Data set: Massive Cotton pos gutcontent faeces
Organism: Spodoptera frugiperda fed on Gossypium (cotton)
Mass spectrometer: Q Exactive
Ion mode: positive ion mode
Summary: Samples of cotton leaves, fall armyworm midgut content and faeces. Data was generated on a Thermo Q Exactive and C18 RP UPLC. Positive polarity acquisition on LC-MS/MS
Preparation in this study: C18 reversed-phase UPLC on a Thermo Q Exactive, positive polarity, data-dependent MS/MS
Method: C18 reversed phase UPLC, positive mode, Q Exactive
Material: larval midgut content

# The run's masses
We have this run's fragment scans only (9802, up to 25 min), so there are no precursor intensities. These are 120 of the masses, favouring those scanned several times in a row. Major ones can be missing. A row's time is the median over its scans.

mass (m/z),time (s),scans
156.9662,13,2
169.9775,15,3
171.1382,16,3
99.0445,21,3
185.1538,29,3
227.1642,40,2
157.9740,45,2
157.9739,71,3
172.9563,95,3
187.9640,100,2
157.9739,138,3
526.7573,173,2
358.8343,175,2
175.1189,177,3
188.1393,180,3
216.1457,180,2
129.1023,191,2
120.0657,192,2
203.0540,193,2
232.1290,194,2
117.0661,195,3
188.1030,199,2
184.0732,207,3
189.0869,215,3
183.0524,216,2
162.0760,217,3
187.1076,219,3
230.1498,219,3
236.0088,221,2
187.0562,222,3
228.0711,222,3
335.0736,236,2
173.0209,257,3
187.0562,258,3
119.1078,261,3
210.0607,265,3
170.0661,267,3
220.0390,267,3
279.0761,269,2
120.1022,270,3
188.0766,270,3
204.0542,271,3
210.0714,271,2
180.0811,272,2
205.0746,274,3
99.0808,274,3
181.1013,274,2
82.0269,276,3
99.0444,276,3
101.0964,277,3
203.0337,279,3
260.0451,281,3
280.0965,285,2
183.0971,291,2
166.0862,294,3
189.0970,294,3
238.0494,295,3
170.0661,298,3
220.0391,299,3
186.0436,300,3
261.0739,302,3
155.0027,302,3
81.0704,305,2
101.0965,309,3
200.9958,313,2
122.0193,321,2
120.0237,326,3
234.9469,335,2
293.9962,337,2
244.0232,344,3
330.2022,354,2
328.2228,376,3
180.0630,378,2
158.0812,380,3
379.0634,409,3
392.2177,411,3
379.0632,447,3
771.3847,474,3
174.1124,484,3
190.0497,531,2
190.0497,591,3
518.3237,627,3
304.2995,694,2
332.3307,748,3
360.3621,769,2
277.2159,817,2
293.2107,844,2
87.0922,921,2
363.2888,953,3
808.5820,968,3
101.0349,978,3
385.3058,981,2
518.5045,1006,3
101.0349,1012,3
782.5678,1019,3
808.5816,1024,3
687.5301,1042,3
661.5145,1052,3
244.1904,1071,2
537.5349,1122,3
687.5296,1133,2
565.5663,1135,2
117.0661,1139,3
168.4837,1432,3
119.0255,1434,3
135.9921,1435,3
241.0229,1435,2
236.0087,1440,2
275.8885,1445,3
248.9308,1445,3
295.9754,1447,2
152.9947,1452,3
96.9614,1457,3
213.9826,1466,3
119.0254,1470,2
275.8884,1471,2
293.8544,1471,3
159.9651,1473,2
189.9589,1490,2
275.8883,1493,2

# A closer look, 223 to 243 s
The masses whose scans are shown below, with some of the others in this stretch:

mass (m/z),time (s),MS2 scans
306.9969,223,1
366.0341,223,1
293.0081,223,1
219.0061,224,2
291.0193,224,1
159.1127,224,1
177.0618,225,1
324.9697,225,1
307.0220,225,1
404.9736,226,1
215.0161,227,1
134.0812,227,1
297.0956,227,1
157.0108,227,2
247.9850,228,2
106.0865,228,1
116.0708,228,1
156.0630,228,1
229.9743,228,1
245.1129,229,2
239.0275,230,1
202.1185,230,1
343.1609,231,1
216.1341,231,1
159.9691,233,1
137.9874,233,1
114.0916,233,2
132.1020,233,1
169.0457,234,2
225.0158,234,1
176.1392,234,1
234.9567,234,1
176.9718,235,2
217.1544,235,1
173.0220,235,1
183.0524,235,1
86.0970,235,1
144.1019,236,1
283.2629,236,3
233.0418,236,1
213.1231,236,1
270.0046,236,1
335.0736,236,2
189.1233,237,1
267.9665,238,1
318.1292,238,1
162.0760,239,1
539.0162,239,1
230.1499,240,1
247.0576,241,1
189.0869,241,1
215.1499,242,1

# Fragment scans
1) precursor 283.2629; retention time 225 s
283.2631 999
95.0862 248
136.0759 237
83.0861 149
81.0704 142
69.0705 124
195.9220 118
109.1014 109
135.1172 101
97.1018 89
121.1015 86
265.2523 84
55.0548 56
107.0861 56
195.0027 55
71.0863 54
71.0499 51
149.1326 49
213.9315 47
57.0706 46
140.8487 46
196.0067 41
Ion C18H35O2+, likely [M+H]+ of C18H34O2; structure open. Estimated probability 0.76.

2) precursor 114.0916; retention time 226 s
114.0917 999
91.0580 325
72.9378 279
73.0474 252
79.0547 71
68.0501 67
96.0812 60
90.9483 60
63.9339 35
Ion C6H12NO+, likely [M+H]+ of C6H11NO; structure open.

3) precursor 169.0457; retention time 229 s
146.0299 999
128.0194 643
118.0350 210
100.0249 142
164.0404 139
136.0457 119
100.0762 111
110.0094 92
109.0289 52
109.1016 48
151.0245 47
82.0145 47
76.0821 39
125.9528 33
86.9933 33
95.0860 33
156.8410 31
Reads as magnesium adduct ion (MgC5H9N2O3+). Estimated probability 0.85.

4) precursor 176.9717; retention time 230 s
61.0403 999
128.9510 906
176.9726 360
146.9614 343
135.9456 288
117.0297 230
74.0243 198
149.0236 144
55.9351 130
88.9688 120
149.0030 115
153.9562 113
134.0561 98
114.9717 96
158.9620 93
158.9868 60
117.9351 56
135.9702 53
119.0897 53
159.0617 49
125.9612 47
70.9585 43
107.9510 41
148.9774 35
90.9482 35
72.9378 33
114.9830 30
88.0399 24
Reads as inorganic or metal-containing ion. Estimated probability 0.80.

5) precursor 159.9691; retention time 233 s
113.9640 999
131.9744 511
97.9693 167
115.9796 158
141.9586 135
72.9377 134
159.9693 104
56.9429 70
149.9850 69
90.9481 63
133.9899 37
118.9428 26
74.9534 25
Reads as inorganic or metal-containing ion. Estimated probability 0.80.

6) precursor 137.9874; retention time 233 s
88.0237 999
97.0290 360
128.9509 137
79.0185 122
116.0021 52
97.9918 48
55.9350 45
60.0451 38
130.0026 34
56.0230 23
Reads as inorganic or metal-containing ion. A better scan would help confirm this. Estimated probability 0.78.

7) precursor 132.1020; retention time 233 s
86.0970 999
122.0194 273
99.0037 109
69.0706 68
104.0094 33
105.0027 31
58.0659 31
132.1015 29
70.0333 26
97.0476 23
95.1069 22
Ion C6H14NO2+, likely [M+H]+ of C6H13NO2; structure open. Estimated probability 0.97. Likely class: Carboxylic acids and derivatives.
Possible structures for C6H13NO2 [M+H]+ (probability): Leucine, CC(C)CC(N)C(=O)O (30%); Isoleucine, CCC(C)C(N)C(=O)O (13%); Norleucine, CCCCC(N)C(=O)O (3%); not listed (54%)

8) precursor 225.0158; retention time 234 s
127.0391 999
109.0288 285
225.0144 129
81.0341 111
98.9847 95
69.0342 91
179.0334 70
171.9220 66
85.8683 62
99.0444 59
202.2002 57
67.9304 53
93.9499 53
The ion is C6H10O7P+. Estimated probability 1.00.

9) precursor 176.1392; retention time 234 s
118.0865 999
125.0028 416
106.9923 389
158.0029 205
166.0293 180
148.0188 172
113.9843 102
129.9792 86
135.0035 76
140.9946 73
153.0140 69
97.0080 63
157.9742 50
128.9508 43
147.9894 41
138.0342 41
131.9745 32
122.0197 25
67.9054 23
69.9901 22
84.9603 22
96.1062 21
Ion formula probably C7H18N3O2+. Another ion of the same compound would help confirm this. Some main peaks are unassigned, so the spectrum may be mixed.

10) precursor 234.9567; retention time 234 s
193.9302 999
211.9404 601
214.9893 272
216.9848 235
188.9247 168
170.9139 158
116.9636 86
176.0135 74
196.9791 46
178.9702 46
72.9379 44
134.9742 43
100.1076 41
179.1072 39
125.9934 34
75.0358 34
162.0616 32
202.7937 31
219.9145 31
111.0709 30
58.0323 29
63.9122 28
Reads as inorganic or metal-containing ion. Estimated probability 0.80.

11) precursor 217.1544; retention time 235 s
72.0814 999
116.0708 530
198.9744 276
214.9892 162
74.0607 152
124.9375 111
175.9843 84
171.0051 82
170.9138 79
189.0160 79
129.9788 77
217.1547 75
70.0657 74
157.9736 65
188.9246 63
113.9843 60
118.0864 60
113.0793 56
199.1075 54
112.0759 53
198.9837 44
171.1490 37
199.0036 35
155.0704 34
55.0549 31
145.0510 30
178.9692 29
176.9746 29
Ion C10H21N2O3+, likely [M+H]+ of C10H20N2O3; structure open. Estimated probability 0.95. Likely class: Carboxylic acids and derivatives.
Possible structures for C10H20N2O3 [M+H]+ (probability): Valylvaline, CC(C)C(N)C(=O)NC(C(=O)O)C(C)C (13%); not listed (87%)

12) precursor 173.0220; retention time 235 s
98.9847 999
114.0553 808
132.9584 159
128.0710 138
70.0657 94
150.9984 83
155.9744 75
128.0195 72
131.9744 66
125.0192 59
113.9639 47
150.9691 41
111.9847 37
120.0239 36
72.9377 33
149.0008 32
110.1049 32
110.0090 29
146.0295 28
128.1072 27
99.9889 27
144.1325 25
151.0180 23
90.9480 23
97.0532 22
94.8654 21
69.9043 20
Ion C3H10O6P+, likely [M+H]+ of C3H9O6P; structure open. Some main peaks are unassigned, so the spectrum may be mixed.

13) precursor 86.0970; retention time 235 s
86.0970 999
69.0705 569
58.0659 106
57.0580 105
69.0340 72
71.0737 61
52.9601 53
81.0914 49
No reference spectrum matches. No formula scored well. Mass differences fit NH3 to 69.0705, C2H4 to 58.0659. Small ions: 69.0705 C5H9+.

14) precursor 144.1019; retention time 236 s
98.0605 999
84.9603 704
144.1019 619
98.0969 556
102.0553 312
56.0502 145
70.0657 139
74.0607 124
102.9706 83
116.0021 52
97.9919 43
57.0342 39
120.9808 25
The ion is C7H14NO2+. Estimated probability 0.99. Likely class: Carboxylic acids and derivatives.

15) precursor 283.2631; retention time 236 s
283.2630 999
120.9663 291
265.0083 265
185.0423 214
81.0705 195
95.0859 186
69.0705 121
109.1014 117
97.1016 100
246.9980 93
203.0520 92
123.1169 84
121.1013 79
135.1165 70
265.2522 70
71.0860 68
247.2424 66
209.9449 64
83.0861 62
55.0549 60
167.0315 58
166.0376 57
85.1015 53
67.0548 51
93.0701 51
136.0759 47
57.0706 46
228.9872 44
Ion formula probably C18H35O2+. Estimated probability 0.86.

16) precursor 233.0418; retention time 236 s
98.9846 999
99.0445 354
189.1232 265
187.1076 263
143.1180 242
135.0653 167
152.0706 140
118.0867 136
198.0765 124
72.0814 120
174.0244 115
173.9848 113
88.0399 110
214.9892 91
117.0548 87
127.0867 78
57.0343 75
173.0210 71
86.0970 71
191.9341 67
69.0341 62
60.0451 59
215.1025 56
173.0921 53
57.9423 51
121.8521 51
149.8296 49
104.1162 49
Ion C5H14O8P+, likely [M+H]+ of C5H13O8P; structure open.

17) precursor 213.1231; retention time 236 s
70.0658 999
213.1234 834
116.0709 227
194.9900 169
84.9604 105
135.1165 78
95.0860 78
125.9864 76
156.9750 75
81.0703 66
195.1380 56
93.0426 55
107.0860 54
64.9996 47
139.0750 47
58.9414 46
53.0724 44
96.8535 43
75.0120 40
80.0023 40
Ion C10H17N2O3+, likely [M+H]+ of C10H16N2O3; structure open. Estimated probability 0.88. Likely class: Carboxylic acids and derivatives.
Possible structures for C10H16N2O3 [M+H]+ (probability): Pro-Pro, O=C(O)C1CCCN1C(=O)C1CCCN1 (55%); not listed (45%)

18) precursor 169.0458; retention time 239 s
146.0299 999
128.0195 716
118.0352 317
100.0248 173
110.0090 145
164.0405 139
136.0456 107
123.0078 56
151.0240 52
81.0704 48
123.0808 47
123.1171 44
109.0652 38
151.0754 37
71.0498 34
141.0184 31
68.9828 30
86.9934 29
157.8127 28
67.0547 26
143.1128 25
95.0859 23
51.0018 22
Reads as magnesium adduct ion (MgC5H9N2O3+). A better scan would help confirm this. Estimated probability 0.83.

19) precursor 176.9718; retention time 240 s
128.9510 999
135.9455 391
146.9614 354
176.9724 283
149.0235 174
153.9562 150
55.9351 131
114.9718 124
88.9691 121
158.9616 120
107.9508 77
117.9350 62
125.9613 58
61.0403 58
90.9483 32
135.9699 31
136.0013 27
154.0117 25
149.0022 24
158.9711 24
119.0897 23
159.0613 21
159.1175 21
Reads as inorganic or metal-containing ion. Estimated probability 0.80.

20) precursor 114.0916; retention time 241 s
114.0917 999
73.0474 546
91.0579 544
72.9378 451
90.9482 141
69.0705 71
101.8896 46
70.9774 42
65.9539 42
The ion is C6H12NO+. A better scan would help confirm this. Some main peaks are unassigned, so the spectrum may be mixed.

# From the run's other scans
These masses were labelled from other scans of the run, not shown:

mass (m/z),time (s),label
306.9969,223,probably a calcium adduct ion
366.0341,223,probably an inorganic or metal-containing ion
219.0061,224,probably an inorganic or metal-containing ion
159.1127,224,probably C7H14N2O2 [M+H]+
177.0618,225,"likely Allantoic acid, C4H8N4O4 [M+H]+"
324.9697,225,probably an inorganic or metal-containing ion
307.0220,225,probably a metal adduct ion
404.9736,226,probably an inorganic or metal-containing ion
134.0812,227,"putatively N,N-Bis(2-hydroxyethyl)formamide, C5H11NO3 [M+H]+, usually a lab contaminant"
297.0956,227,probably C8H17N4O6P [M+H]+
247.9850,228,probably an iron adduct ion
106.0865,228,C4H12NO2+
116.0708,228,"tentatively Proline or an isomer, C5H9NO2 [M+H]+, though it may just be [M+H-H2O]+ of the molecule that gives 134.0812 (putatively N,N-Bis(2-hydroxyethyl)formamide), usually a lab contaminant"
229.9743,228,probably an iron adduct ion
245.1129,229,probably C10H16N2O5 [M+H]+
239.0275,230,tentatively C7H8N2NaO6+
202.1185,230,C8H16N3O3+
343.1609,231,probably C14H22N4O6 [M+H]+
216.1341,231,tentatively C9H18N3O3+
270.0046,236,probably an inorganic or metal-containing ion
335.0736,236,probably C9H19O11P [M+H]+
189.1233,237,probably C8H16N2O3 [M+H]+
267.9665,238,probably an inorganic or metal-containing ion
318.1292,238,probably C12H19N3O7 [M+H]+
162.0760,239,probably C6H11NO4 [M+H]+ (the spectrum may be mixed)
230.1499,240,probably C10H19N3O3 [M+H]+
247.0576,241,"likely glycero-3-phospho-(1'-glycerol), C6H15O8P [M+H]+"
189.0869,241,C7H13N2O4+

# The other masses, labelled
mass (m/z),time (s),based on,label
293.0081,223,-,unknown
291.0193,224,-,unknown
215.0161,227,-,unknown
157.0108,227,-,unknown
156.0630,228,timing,"probably [M+Na]+ of the molecule that gives 134.0812 (putatively N,N-Bis(2-hydroxyethyl)formamide), usually a lab contaminant"
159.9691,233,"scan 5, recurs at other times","probably an inorganic or metal-containing ion (perhaps background, or a peak's tail)"
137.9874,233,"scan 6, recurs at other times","probably an inorganic or metal-containing ion (perhaps background, or a peak's tail)"
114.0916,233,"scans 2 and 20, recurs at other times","probably C6H11NO [M+H]+ (perhaps background, or a peak's tail)"
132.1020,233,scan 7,probably C6H13NO2 [M+H]+
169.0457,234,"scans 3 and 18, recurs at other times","probably a magnesium adduct ion (perhaps background, or a peak's tail)"
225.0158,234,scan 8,C6H10O7P+
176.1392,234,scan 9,tentatively C7H18N3O2+ (the spectrum may be mixed)
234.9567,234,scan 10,probably an inorganic or metal-containing ion
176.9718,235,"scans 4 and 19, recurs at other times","probably an inorganic or metal-containing ion (perhaps background, or a peak's tail)"
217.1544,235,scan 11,probably C10H20N2O3 [M+H]+
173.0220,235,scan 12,probably C3H9O6P [M+H]+ (the spectrum may be mixed)
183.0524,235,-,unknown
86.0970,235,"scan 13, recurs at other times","unknown (perhaps background, or a peak's tail)"
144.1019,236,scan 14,C7H14NO2+
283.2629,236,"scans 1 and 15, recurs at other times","probably C18H34O2 [M+H]+ (perhaps background, or a peak's tail)"
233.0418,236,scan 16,probably C5H13O8P [M+H]+
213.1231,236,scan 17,probably C10H16N2O3 [M+H]+
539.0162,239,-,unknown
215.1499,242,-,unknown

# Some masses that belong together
- At 227 s, 2 masses probably come from one molecule, putatively N,N-Bis(2-hydroxyethyl)formamide (C5H11NO3), usually a lab contaminant: 134.0812 [M+H]+ and 156.0630 [M+Na]+.